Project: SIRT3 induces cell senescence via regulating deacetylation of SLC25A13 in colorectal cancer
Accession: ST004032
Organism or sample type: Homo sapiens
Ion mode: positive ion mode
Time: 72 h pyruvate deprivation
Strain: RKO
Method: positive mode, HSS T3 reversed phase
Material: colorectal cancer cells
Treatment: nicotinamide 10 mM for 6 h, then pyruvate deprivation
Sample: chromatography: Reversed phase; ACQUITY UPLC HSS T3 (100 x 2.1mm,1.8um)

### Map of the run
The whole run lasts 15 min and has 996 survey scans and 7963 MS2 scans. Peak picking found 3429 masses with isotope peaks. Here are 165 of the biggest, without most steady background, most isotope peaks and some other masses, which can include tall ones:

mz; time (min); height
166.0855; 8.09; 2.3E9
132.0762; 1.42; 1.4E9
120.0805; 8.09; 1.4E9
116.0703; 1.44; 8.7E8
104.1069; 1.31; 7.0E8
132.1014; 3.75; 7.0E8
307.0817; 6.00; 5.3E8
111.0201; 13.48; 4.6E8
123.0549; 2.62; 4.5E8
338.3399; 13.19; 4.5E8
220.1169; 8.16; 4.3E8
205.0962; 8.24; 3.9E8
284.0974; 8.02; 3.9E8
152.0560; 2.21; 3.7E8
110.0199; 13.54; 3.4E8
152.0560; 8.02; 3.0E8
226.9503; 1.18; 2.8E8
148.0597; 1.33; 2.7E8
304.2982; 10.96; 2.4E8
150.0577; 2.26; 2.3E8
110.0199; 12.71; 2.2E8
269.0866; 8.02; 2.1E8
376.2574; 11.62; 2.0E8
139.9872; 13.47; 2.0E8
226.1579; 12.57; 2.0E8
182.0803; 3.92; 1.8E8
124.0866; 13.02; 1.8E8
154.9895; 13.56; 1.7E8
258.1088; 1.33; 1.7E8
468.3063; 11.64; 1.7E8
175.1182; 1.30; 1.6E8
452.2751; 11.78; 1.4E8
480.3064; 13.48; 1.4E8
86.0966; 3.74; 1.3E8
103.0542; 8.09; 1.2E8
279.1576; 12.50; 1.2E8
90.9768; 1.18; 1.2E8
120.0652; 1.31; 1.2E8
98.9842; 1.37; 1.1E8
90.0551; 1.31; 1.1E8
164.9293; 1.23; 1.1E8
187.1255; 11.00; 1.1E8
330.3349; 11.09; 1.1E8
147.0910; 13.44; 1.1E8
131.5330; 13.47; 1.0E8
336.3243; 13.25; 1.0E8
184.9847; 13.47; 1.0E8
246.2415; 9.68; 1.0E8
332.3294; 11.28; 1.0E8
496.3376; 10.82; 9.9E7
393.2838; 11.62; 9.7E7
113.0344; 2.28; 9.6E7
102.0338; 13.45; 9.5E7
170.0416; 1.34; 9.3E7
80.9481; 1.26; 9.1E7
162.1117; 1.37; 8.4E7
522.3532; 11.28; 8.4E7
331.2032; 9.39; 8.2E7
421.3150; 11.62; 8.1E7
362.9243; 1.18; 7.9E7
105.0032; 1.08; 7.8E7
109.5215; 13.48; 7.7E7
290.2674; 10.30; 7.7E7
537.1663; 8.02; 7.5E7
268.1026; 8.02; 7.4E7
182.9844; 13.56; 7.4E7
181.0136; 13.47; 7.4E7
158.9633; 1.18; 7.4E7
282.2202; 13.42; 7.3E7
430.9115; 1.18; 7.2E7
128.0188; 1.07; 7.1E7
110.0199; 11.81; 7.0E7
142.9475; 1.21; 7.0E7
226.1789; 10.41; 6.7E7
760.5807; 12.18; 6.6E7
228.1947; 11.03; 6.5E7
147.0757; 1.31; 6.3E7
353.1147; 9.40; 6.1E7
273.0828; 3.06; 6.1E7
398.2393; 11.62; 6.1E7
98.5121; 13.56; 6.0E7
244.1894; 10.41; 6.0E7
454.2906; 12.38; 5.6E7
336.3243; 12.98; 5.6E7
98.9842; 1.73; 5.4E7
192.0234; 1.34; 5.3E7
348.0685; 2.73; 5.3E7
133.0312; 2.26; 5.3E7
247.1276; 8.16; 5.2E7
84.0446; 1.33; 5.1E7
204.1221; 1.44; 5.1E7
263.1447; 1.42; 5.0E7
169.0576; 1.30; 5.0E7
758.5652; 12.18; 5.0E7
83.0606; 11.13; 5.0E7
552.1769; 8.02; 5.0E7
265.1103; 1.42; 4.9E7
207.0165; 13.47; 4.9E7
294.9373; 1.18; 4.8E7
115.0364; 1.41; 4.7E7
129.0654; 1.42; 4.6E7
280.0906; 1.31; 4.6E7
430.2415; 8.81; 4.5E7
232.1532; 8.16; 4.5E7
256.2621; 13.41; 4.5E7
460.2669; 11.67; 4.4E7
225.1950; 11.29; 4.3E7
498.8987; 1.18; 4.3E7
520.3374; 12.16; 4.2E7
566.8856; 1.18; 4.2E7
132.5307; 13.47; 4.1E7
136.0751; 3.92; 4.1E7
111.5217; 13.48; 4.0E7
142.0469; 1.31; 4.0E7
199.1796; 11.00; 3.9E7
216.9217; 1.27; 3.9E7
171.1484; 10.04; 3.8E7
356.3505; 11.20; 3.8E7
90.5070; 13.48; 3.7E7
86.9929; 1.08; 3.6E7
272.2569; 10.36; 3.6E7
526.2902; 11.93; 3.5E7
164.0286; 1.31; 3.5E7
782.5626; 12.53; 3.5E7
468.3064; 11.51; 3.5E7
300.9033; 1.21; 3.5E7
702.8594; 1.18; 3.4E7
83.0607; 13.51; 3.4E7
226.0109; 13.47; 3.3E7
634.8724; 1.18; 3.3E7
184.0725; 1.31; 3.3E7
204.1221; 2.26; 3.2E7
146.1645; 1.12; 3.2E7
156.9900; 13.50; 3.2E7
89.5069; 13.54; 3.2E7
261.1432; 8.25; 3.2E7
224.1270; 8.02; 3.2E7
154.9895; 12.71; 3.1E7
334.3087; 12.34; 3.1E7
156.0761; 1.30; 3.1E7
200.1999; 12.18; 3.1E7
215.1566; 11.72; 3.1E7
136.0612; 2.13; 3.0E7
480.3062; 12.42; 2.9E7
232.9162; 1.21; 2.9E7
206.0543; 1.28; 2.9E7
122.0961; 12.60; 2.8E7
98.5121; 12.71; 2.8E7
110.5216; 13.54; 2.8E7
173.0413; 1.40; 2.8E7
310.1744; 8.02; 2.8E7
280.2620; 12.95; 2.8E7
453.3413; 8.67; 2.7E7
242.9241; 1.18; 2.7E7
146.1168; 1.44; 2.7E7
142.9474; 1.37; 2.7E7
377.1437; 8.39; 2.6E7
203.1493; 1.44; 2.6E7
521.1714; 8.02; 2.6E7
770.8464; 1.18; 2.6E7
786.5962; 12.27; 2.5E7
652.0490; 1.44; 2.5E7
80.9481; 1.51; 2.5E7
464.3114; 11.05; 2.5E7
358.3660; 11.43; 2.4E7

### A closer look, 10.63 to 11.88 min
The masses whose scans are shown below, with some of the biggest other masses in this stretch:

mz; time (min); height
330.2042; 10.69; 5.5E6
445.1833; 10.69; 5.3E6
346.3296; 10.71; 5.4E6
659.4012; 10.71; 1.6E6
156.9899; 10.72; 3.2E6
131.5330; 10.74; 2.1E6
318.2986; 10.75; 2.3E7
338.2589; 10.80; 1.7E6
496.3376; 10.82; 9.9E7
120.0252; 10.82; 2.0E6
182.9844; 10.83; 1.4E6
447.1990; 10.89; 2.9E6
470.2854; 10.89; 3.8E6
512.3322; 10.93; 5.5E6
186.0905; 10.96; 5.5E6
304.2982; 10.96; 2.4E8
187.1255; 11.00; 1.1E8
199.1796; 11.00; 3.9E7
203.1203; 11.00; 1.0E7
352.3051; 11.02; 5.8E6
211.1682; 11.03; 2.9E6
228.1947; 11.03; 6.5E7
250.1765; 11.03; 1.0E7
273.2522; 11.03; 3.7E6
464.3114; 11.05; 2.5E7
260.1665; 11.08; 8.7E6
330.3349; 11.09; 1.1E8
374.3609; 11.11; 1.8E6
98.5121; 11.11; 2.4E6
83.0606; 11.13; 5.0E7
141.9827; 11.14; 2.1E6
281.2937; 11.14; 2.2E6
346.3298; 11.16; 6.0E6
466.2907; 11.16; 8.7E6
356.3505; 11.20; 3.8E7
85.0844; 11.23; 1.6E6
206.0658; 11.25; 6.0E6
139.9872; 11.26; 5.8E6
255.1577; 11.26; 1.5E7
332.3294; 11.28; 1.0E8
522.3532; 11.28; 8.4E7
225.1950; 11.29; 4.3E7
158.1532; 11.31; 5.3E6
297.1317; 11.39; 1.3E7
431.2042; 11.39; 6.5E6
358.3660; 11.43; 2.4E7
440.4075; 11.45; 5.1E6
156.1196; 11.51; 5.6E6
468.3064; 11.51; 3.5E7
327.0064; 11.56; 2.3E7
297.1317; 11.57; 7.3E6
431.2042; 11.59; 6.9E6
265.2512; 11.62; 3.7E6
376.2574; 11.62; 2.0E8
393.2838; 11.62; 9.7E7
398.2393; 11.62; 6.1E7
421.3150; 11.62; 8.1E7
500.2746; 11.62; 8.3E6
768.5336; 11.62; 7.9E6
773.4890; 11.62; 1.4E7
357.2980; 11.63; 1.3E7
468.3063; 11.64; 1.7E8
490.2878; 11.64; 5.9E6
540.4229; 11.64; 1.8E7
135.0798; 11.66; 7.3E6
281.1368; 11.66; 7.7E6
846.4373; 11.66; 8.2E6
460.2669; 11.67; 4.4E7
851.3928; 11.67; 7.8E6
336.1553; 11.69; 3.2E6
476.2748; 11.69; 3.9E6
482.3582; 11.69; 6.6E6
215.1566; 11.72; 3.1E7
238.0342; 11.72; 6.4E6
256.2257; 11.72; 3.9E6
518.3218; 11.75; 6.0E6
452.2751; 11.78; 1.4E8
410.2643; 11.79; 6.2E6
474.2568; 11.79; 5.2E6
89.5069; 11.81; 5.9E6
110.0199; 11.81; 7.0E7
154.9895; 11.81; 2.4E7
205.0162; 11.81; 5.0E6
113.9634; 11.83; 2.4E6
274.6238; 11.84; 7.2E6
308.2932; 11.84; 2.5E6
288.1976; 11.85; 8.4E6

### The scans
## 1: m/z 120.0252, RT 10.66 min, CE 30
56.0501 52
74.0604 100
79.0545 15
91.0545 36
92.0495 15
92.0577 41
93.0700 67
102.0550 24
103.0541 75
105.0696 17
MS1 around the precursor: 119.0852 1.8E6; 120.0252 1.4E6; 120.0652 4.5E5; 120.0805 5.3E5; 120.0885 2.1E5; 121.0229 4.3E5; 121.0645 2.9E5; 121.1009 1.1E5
No confident match or formula.

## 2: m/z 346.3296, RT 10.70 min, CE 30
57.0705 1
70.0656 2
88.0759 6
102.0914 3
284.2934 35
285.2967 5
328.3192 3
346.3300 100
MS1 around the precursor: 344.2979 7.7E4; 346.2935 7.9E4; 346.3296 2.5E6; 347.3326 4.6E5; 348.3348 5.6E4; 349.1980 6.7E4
Ion formula C20H44NO3+; adduct and structure open.

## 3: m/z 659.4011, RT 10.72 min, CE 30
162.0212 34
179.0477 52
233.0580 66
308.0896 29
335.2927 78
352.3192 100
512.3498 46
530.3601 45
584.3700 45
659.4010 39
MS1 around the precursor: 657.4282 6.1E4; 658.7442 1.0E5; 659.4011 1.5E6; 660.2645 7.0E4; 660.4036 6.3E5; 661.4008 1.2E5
Neutral losses: C5H7NO3 to 530.3601.

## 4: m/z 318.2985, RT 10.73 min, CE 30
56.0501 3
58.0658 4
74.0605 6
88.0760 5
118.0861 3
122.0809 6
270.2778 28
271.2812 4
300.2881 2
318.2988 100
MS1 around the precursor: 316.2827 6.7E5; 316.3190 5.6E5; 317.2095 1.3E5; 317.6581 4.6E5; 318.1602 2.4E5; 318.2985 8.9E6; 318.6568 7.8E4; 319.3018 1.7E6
[M+H]+ of C18H39NO3; a weak lead is N,N-bis(2-hydroxyethyl)tetradecan-1-amine oxide, CCCCCCCCCCCCCC[N+]([O-])(CCO)CCO or something close to it. Class: Organonitrogen compounds.
Peaks:
  318.2988: C18H40NO3+ (precursor)
  270.2778: C17H36NO+ loss of CH4O2
  122.0809: C4H12NO3+
  118.0861: C5H12NO2+
  88.0760: C4H10NO+
  74.0605: C3H8NO+
  58.0658: C3H8N+
  56.0501: C3H6N+

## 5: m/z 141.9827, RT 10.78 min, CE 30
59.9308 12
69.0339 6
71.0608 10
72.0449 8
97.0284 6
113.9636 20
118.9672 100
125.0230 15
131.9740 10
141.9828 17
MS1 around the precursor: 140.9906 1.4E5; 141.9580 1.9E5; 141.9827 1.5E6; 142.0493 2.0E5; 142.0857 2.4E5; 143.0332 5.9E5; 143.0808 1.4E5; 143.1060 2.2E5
Likely copper adduct ion: CuC6H7+.

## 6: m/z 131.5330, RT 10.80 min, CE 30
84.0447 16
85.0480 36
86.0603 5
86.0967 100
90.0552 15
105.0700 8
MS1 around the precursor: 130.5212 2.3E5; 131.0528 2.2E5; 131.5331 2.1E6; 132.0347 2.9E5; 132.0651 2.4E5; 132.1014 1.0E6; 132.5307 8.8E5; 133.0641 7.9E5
Unknown.

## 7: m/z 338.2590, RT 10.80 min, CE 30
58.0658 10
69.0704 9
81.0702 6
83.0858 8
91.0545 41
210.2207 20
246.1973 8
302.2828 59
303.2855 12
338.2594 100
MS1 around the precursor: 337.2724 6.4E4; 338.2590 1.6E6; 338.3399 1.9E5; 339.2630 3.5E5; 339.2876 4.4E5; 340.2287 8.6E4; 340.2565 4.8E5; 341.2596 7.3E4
Neutral losses: HCl to 302.2828. Fragments with one fitting formula: 91.0545 C7H7+, 83.0858 C6H11+, 81.0702 C6H9+.

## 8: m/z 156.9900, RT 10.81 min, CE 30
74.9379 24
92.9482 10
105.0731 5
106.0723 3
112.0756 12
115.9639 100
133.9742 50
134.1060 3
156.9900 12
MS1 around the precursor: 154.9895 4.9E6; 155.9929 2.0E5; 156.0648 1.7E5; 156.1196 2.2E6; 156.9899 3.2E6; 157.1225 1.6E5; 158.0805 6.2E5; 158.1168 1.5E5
Likely inorganic or metal-containing ion. A better scan would help confirm this.

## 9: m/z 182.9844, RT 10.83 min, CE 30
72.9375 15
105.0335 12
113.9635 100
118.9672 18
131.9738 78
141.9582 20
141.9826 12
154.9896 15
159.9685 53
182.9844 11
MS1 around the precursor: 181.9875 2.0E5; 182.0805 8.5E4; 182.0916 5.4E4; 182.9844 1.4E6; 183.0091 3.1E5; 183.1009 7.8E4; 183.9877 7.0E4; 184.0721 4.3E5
Likely inorganic or metal-containing ion.

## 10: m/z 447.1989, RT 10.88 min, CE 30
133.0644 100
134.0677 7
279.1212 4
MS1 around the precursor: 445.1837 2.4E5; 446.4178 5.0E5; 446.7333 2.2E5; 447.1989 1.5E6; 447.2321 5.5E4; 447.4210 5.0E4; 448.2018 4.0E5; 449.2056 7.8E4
Ion C24H31O8+, likely [M+H]+ of C24H30O8; structure open. Class: Benzene and substituted derivatives.
Peaks:
  133.0644: C9H9O+

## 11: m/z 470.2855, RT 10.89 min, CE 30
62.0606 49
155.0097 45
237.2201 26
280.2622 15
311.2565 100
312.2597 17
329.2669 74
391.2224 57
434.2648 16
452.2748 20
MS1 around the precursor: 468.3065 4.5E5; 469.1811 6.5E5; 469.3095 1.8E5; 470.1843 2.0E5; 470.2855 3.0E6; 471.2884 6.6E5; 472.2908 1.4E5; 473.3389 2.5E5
No annotation.

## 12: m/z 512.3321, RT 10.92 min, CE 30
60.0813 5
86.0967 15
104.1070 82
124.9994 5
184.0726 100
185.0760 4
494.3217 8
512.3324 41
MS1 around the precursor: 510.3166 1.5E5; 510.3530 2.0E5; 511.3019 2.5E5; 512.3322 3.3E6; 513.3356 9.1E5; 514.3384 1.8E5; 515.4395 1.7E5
Tentatively the lipid LPC 16:0;O (C24H50NO8P, [M+H]+).
Peaks:
  512.3324: C24H51NO8P+ (precursor)
  184.0726: C5H15NO4P+
  124.9994: C2H6O4P+
  104.1070: C5H14NO+
  86.0967: C5H12N+
  60.0813: C3H10N+

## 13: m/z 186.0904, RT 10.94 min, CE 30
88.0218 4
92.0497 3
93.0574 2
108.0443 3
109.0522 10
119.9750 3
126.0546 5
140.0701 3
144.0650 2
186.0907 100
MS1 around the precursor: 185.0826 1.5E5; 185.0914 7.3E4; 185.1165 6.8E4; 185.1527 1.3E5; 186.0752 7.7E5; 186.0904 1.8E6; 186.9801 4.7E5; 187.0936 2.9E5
Likely 4-Hydroxydiphenylamine, Oc1ccc(Nc2ccccc2)cc1 (C12H11NO, [M+H]+).
Structure candidates for C12H11NO [M+H]+, most likely first:
  72% 4-Hydroxydiphenylamine, Oc1ccc(Nc2ccccc2)cc1
  28% something else
Peaks:
  186.0907: C12H12NO+ (precursor)
  109.0522: C6H7NO+•
  108.0443: C6H6NO+ loss of C6H6
  93.0574: C6H7N+•
  92.0497: C6H6N+ loss of C6H6O

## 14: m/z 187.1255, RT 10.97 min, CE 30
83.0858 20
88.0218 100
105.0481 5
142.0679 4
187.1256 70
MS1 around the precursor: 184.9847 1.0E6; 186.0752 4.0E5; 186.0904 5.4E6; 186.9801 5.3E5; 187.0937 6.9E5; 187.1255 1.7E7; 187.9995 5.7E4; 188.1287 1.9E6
Likely 3-cyclohexyl-1,1-dimethylthiourea, CN(C)C(=S)NC1CCCCC1 (C9H18N2S, [M+H]+).
Structure candidates for C9H18N2S [M+H]+, most likely first:
  75% 3-cyclohexyl-1,1-dimethylthiourea, CN(C)C(=S)NC1CCCCC1
  25% something else
Peaks:
  187.1256: C9H19N2S+ (precursor)
  142.0679: C7H12NS+ loss of C2H7N
  105.0481: C3H9N2S+ loss of C6H10
  88.0218: C3H6NS+ loss of C6H13N
  83.0858: C6H11+

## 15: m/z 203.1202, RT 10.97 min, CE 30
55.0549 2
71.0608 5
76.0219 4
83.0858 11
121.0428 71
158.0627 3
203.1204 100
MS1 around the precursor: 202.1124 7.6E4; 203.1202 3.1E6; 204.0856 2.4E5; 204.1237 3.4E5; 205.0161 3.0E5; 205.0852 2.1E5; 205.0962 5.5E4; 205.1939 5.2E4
Ion C9H19N2OS+, likely [M+H]+ of C9H18N2OS; structure open.
Peaks:
  203.1204: C9H19N2OS+ (precursor)
  121.0428: C3H9N2OS+ loss of C6H10
  83.0858: C6H11+
  76.0219: C2H6NS+
  71.0608: C3H7N2+

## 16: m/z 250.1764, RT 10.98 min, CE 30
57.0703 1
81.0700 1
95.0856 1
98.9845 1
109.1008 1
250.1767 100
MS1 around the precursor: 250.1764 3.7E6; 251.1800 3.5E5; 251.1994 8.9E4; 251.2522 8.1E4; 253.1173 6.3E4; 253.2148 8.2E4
Ion formula C13H25NNaO2+; adduct and structure open. Class: Fatty Acyls. This ion alone may not settle the call.
Peaks:
  250.1767: C13H25NNaO2+ (precursor)
  109.1008: C8H13+
  95.0856: C7H11+
  81.0700: C6H9+
  57.0703: C4H9+

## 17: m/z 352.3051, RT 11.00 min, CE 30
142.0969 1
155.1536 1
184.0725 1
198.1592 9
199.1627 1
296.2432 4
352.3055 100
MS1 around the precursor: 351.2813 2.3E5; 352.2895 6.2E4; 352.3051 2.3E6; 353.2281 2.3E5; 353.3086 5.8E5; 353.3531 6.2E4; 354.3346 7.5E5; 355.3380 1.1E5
Tentative formulas, best first: C19H38N5O+, score 0.72. If right, neutral C19H37N5O, [M+H]+. Under C19H38N5O+: fragments: 296.2432 C15H30N5O+, 198.1592 C10H20N3O+, 155.1536 C9H19N2+, 142.0969 C6H12N3O+. Neutral losses: C4H8 to 296.2432.

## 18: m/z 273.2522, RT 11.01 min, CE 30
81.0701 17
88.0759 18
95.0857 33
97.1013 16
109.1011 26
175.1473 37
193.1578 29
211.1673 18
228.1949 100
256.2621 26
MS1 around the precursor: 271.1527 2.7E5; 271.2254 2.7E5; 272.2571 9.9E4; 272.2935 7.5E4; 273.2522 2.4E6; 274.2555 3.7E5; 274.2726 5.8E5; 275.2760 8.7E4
Neutral losses: C2H7N to 228.1949. Fragments with one fitting formula: 97.1013 C7H13+, 88.0759 C4H10NO+.

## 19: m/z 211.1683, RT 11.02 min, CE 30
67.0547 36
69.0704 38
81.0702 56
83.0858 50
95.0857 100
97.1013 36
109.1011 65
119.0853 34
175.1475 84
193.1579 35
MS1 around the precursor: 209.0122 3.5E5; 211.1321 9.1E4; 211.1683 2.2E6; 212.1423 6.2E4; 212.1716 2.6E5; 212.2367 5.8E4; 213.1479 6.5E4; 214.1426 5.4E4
Likely the lipid FA 13:1;O (C13H24O3, [M+H-H2O]+).
Peaks:
  193.1579: C13H21O+ loss of H2O
  175.1475: C13H19+ loss of 2 H2O
  109.1011: C8H13+
  97.1013: C7H13+
  95.0857: C7H11+
  83.0858: C6H11+
  81.0702: C6H9+
  69.0704: C5H9+
  67.0547: C5H7+

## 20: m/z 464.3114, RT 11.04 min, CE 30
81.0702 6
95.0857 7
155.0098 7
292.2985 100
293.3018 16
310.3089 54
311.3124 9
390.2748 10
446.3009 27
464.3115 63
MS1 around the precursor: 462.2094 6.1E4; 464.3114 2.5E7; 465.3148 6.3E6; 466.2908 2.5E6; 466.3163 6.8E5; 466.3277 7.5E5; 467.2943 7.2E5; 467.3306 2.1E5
Ion formula C23H47NO6P+; adduct and structure open.

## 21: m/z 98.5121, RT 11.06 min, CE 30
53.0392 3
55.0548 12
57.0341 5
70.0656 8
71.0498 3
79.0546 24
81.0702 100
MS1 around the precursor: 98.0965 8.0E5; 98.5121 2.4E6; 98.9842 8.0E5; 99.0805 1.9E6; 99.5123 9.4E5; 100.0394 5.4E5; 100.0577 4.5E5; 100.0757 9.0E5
No confident match or formula. The spectrum may be mixed.

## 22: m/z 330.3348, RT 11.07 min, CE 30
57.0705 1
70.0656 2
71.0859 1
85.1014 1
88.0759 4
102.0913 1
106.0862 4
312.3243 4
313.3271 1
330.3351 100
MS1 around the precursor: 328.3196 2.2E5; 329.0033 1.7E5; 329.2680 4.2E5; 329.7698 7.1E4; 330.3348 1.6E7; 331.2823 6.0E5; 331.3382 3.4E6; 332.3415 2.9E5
Ion formula C20H44NO2+; adduct and structure open.
Peaks:
  330.3351: C20H44NO2+ (precursor)
  85.1014: C6H13+
  71.0859: C5H11+
  57.0705: C4H9+

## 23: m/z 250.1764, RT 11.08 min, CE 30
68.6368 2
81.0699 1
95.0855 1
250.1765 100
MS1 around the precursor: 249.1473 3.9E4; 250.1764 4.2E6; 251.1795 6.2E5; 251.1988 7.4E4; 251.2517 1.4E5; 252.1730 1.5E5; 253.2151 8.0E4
Ion formula C13H25NNaO2+; adduct and structure open. This ion alone may not settle the call.

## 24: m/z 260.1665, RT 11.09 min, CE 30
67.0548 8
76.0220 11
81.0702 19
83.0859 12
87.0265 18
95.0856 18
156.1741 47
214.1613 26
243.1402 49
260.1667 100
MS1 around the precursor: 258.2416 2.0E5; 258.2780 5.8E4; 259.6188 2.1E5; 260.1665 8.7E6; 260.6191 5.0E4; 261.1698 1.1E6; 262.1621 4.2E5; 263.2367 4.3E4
Tentatively 2-nonyl-1,3-thiazolidine-4-carboxylic acid, CCCCCCCCCC1NC(C(=O)O)CS1 (C13H25NO2S, [M+H]+). Class: Carboxylic acids and derivatives.
Structure candidates for C13H25NO2S [M+H]+, most likely first:
  58% 2-nonyl-1,3-thiazolidine-4-carboxylic acid, CCCCCCCCCC1NC(C(=O)O)CS1
  42% something else
Peaks:
  260.1667: C13H26NO2S+ (precursor)
  243.1402: C13H23O2S+ loss of NH3
  214.1613: C12H24NS+ loss of CH2O2
  156.1741: C10H22N+
  95.0856: C7H11+
  87.0265: C4H7S+
  83.0859: C6H11+
  81.0702: C6H9+
  76.0220: C2H6NS+
  67.0548: C5H7+

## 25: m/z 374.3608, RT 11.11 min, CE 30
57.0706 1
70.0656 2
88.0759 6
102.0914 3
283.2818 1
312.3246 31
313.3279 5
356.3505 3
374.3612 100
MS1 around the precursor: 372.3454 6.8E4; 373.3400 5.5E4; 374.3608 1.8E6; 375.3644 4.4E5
Ion formula C22H48NO3+; adduct and structure open.

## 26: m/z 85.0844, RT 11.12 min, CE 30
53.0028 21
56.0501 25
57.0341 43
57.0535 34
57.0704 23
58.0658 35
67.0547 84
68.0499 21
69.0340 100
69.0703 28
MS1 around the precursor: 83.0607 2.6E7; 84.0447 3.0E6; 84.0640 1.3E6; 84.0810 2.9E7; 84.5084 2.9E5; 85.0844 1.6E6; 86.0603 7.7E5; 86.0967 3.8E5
Neutral losses: C2H4 to 57.0535.

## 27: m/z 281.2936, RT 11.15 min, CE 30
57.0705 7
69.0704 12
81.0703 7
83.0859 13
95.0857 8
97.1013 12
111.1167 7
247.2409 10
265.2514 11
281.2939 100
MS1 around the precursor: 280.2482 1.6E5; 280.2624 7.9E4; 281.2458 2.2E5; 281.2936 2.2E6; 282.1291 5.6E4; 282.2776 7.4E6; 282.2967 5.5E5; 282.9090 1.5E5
Tentative composition C18H37N2+.
Peaks:
  281.2939: C18H37N2+ (precursor)
  111.1167: C8H15+
  97.1013: C7H13+
  95.0857: C7H11+
  83.0859: C6H11+
  81.0703: C6H9+
  69.0704: C5H9+
  57.0705: C4H9+

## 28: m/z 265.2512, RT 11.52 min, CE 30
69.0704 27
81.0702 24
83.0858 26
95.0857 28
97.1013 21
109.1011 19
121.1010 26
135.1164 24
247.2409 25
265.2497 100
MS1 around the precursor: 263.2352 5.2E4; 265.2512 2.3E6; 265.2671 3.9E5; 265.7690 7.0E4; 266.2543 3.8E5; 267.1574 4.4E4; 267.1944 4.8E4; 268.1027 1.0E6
Neutral losses: H2O to 247.2409. Fragments with one fitting formula: 135.1164 C10H15+, 121.1010 C9H13+, 109.1011 C8H13+, 97.1013 C7H13+, 95.0857 C7H11+, 83.0858 C6H11+, 81.0702 C6H9+.

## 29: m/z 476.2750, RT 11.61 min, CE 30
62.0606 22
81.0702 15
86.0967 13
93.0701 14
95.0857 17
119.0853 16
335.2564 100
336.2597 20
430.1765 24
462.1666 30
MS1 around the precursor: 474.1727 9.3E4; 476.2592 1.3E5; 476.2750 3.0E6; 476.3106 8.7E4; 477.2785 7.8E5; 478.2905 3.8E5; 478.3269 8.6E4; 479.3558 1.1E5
Ion formula C23H43NO7P+; adduct and structure open.

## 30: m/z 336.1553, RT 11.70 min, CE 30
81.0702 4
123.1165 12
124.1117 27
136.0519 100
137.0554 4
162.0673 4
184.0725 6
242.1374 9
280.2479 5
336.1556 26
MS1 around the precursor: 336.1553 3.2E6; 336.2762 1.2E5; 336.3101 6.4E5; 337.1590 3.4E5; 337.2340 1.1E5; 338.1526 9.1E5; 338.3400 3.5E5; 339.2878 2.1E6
Tentative composition C15H27ClNO5+.
Structure candidates for C15H26ClNO5 [M+H]+, most likely first:
  15% CC1(C)CC(OC(=O)CCC(=O)O)CC(C)(C)N1OCCCl (in silico)
  85% something else
Peaks:
  336.1556: C15H27ClNO5+ (precursor)
  242.1374: C12H20NO4+ loss of C3H7ClO
  136.0519: C5H11ClNO+
  124.1117: C8H14N+
  123.1165: C9H15+

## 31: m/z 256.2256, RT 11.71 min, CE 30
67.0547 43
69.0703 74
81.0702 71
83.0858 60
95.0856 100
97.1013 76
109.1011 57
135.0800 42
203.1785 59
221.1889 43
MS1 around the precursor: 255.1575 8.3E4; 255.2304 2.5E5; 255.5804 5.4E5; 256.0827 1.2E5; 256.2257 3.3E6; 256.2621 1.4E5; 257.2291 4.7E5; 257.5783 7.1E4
Ion C15H30NO2+, likely [M+NH4]+ of C15H26O2; structure open.
Peaks:
  221.1889: C15H25O+ loss of H2O + NH3
  203.1785: C15H23+ loss of 2 H2O + NH3
  135.0800: C9H11O+
  109.1011: C8H13+
  97.1013: C7H13+
  95.0856: C7H11+
  83.0858: C6H11+
  81.0702: C6H9+
  69.0703: C5H9+
  67.0547: C5H7+

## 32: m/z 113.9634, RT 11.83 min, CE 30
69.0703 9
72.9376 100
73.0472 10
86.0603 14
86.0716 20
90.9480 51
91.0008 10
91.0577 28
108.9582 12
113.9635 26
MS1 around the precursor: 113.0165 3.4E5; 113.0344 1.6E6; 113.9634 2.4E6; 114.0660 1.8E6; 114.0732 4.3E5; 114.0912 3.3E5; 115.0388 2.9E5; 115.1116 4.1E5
Likely iron adduct ion: FeC2H4NO+. The spectrum may be mixed.

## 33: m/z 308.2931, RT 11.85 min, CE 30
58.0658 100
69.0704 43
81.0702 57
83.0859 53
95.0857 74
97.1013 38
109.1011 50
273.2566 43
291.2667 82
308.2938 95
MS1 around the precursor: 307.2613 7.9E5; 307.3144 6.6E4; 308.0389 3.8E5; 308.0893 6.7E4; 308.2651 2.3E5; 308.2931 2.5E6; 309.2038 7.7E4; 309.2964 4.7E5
Ion C20H38NO+, likely [M+H]+ of C20H37NO; structure open.
Peaks:
  308.2938: C20H38NO+ (precursor)
  273.2566: C20H33+ loss of H2O + NH3
  109.1011: C8H13+
  97.1013: C7H13+
  95.0857: C7H11+
  83.0859: C6H11+
  81.0702: C6H9+
  69.0704: C5H9+
  58.0658: C3H8N+

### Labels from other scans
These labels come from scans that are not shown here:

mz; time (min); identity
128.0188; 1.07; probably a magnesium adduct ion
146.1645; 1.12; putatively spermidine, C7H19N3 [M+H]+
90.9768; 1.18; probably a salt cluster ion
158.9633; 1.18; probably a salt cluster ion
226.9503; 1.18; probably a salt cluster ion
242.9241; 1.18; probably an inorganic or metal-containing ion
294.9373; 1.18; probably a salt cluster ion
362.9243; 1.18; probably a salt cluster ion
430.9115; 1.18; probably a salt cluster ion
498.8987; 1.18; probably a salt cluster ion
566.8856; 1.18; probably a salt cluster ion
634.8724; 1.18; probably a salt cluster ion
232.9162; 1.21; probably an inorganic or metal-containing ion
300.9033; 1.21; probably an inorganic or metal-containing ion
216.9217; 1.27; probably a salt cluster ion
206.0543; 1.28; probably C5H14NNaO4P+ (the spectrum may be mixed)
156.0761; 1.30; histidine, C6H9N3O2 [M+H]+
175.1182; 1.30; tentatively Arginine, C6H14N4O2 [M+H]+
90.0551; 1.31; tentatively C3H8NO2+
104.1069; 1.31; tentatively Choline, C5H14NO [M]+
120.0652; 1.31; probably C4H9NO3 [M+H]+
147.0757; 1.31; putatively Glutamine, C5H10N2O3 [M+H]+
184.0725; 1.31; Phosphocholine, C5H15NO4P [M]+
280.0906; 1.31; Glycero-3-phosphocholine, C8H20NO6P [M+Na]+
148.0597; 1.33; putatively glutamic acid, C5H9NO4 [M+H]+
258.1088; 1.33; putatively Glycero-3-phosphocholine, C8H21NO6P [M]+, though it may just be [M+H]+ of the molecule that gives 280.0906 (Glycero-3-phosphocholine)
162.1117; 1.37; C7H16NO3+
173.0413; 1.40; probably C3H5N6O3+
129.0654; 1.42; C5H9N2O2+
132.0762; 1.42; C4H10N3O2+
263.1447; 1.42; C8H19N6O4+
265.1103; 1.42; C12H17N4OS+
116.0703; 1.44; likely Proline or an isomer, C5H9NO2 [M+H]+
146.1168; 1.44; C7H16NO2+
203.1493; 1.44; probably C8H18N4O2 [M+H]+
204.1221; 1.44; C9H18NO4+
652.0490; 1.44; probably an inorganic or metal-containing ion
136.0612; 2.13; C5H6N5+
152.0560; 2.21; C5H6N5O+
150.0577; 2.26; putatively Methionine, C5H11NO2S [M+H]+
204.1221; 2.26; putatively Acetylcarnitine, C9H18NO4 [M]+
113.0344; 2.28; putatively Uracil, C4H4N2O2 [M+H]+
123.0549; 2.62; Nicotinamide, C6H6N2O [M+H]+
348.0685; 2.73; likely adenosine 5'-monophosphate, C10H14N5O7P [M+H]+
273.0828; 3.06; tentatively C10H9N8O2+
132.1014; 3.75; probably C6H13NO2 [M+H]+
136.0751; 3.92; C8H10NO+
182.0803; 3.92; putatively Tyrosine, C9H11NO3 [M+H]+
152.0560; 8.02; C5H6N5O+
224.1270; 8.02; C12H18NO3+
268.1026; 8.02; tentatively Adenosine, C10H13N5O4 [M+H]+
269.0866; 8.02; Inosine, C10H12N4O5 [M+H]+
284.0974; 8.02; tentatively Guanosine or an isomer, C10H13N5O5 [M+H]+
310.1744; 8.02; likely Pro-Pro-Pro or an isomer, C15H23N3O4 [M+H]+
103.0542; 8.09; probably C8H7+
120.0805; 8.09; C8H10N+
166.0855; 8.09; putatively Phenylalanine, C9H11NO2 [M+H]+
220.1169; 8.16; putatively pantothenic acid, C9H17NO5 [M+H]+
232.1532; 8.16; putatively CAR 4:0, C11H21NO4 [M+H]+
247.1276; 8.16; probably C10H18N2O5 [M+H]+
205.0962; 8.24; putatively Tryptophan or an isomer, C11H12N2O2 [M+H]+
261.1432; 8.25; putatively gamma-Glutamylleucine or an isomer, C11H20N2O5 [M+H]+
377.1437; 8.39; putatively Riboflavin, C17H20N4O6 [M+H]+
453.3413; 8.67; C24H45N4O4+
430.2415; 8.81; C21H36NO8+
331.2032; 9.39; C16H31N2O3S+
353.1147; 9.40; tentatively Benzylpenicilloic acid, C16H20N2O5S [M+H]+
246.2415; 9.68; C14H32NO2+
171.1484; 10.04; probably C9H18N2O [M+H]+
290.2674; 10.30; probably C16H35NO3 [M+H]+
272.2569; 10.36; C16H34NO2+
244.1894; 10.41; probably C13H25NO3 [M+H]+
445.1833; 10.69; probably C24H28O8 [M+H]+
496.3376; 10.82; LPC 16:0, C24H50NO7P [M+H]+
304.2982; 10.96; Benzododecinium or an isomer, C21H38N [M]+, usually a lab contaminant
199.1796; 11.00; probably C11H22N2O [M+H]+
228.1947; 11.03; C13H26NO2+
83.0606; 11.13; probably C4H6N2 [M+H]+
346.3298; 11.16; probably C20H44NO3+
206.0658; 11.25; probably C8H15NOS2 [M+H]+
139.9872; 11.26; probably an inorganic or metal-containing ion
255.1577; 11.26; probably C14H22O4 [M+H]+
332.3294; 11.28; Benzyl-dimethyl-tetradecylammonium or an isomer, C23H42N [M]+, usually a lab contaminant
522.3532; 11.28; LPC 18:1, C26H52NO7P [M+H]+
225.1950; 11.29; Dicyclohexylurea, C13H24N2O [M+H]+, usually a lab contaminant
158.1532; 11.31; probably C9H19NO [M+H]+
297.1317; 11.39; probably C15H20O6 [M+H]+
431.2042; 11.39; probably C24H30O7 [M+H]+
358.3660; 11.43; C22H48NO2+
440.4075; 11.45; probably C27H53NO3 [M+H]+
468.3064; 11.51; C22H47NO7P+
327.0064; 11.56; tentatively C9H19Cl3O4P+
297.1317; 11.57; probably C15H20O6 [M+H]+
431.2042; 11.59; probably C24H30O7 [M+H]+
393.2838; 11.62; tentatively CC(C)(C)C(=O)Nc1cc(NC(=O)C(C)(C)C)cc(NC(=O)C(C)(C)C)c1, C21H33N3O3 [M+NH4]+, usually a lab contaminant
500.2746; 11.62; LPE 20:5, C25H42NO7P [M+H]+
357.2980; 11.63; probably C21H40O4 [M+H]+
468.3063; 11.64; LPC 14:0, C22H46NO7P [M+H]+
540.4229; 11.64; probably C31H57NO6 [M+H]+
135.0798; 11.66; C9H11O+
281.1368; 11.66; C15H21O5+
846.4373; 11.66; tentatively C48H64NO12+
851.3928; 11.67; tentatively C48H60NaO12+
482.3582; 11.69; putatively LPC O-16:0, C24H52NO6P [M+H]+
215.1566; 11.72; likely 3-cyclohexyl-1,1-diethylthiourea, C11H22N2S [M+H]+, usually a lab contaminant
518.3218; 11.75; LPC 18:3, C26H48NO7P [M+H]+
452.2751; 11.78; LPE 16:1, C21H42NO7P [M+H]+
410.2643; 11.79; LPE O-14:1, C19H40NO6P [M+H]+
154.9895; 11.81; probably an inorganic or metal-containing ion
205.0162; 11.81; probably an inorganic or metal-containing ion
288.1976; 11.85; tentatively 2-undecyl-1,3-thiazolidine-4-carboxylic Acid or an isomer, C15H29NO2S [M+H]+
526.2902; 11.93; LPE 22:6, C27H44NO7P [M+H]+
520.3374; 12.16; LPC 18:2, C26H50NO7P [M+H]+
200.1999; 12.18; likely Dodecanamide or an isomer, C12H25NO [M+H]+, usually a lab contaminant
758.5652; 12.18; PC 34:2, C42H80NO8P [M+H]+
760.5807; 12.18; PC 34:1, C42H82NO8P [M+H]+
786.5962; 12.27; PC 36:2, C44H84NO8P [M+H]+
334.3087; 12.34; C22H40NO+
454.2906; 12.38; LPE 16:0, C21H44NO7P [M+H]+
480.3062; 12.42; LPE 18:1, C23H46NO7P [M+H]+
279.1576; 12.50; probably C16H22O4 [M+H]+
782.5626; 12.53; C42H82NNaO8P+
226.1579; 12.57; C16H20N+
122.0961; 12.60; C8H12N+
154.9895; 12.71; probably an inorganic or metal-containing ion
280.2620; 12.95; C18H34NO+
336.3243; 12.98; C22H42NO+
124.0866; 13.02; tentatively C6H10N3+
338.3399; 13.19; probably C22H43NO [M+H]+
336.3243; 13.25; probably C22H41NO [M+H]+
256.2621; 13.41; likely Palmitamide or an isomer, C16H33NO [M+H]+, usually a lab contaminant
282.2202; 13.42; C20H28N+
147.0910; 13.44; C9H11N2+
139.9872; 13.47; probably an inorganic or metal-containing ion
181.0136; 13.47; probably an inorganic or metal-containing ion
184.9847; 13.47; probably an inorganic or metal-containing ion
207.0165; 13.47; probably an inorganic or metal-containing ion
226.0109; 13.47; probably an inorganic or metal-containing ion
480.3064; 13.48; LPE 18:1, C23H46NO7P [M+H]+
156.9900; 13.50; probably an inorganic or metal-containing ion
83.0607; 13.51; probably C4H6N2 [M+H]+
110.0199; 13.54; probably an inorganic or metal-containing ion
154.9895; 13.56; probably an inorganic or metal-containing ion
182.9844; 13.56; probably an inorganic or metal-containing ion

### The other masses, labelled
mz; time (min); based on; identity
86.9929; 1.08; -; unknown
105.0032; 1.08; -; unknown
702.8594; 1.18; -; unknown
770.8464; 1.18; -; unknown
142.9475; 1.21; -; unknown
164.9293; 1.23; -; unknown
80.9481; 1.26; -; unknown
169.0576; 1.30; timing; probably [M+Na]+ of the molecule that gives 147.0757 (putatively Glutamine)
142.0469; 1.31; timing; probably [M+Na]+ of the molecule that gives 120.0652 (C4H9NO3)
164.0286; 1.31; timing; probably [M+2Na-H]+ of the molecule that gives 120.0652 (C4H9NO3)
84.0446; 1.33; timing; probably [M+H-2H2O]+ of the molecule that gives 120.0652 (C4H9NO3)
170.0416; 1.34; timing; probably [M+Na]+ of the molecule that gives 148.0597 (putatively glutamic acid)
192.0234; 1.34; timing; probably [M+2Na-H]+ of the molecule that gives 148.0597 (putatively glutamic acid)
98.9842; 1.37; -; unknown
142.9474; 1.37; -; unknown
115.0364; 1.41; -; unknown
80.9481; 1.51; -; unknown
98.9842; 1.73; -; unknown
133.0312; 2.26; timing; probably [M+H-NH3]+ of the molecule that gives 150.0577 (putatively Methionine)
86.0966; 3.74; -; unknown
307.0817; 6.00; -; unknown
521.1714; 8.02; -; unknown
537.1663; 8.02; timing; probably [2M+H]+ of the molecule that gives 269.0866 (Inosine)
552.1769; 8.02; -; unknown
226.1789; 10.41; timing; probably [M+H-H2O]+ of the molecule that gives 244.1894 (C13H25NO3)
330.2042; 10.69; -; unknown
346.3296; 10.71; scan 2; probably C20H44NO3+
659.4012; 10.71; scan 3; unknown
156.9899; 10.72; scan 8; probably an inorganic or metal-containing ion
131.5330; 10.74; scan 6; unknown
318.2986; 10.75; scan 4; tentatively N,N-bis(2-hydroxyethyl)tetradecan-1-amine oxide or an isomer, C18H39NO3 [M+H]+, usually a lab contaminant
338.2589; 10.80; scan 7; unknown
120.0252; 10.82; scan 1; unknown
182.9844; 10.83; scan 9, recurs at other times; probably an inorganic or metal-containing ion (perhaps background, or a peak's tail)
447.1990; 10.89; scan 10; probably C24H30O8 [M+H]+
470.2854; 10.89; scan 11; unknown
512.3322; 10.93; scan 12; tentatively LPC 16:0;O, C24H50NO8P [M+H]+
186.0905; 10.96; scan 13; likely 4-Hydroxydiphenylamine, C12H11NO [M+H]+, usually a lab contaminant
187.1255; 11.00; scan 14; likely 3-cyclohexyl-1,1-dimethylthiourea, C9H18N2S [M+H]+
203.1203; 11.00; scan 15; probably C9H18N2OS [M+H]+
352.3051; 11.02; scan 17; unknown
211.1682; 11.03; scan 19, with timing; likely FA 13:1;O, C13H24O3 [M+H-H2O]+, though it may just be [M+H-NH3]+ of the molecule that gives 228.1947 (C13H25NO2)
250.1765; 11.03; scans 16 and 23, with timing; probably [M+Na]+ of the molecule that gives 228.1947 (C13H25NO2)
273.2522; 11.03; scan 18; unknown
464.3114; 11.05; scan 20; probably C23H47NO6P+
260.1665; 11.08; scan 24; tentatively 2-nonyl-1,3-thiazolidine-4-carboxylic acid, C13H25NO2S [M+H]+
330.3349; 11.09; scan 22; C20H44NO2+
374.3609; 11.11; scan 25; probably C22H48NO3+
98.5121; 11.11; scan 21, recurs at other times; unknown (perhaps background, or a peak's tail)
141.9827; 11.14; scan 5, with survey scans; probably an isotope peak of 139.9872
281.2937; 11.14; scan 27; tentatively C18H37N2+
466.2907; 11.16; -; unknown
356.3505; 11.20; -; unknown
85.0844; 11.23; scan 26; unknown
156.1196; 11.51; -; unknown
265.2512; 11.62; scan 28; unknown
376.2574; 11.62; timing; probably [M+H]+ of the molecule that gives 393.2838 (C21H33N3O3), usually a lab contaminant
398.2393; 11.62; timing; probably [M+Na]+ of the molecule that gives 393.2838 (C21H33N3O3), usually a lab contaminant
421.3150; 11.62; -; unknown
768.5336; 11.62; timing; probably [2M+NH4]+ of the molecule that gives 393.2838 (C21H33N3O3), usually a lab contaminant
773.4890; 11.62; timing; probably [2M+Na]+ of the molecule that gives 393.2838 (C21H33N3O3), usually a lab contaminant
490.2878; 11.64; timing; probably [M+Na]+ of the molecule that gives 468.3063 (LPC 14:0)
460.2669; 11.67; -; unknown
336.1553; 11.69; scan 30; tentatively C15H27ClNO5+
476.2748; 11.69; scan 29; probably C23H43NO7P+
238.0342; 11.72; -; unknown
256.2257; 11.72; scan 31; probably C15H26O2 [M+NH4]+
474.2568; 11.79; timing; probably [M+Na]+ of the molecule that gives 452.2751 (LPE 16:1)
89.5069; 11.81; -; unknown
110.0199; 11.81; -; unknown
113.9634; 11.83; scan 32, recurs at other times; probably an iron adduct ion (perhaps background, or a peak's tail)
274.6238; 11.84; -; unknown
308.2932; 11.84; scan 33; probably C20H37NO [M+H]+
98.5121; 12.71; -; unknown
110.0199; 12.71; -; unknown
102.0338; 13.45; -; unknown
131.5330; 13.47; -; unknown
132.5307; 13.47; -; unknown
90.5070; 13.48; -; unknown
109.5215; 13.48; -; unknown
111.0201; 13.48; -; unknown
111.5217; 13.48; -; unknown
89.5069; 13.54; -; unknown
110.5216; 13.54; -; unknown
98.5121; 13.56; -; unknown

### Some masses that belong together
- At 1.31 min, 2 masses probably come from one molecule, putatively Glutamine (C5H10N2O3): 147.0757 [M+H]+ and 169.0576 [M+Na]+.
- At 1.31 min, 4 masses probably come from one molecule, C4H9NO3: 120.0652 [M+H]+, 142.0469 [M+Na]+, 84.0446 [M+H-2H2O]+ and 164.0286 [M+2Na-H]+.
- At 1.33 min, 3 masses probably come from one molecule, putatively glutamic acid (C5H9NO4): 148.0597 [M+H]+, 170.0416 [M+Na]+ and 192.0234 [M+2Na-H]+.
- At 2.26 min, 2 masses probably come from one molecule, putatively Methionine (C5H11NO2S): 150.0577 [M+H]+ and 133.0312 [M+H-NH3]+.
- At 8.02 min, 2 masses probably come from one molecule, Inosine (C10H12N4O5): 269.0866 [M+H]+ and 537.1663 [2M+H]+.
- At 10.41 min, 2 masses probably come from one molecule, C13H25NO3: 244.1894 [M+H]+ and 226.1789 [M+H-H2O]+.
- At 11.03 min, 2 masses probably come from one molecule, C13H25NO2: 228.1947 [M+H]+ and 250.1765 [M+Na]+.
- At 11.62 min, 5 masses probably come from one molecule, tentatively CC(C)(C)C(=O)Nc1cc(NC(=O)C(C)(C)C)cc(NC(=O)C(C)(C)C)c1 (C21H33N3O3), usually a lab contaminant: 393.2838 [M+NH4]+, 376.2574 [M+H]+, 398.2393 [M+Na]+, 773.4890 [2M+Na]+ and 768.5336 [2M+NH4]+.
- At 11.64 min, 2 masses probably come from one molecule, LPC 14:0 (C22H46NO7P): 468.3063 [M+H]+ and 490.2878 [M+Na]+.
- At 11.78 min, 2 masses probably come from one molecule, LPE 16:1 (C21H42NO7P): 452.2751 [M+H]+ and 474.2568 [M+Na]+.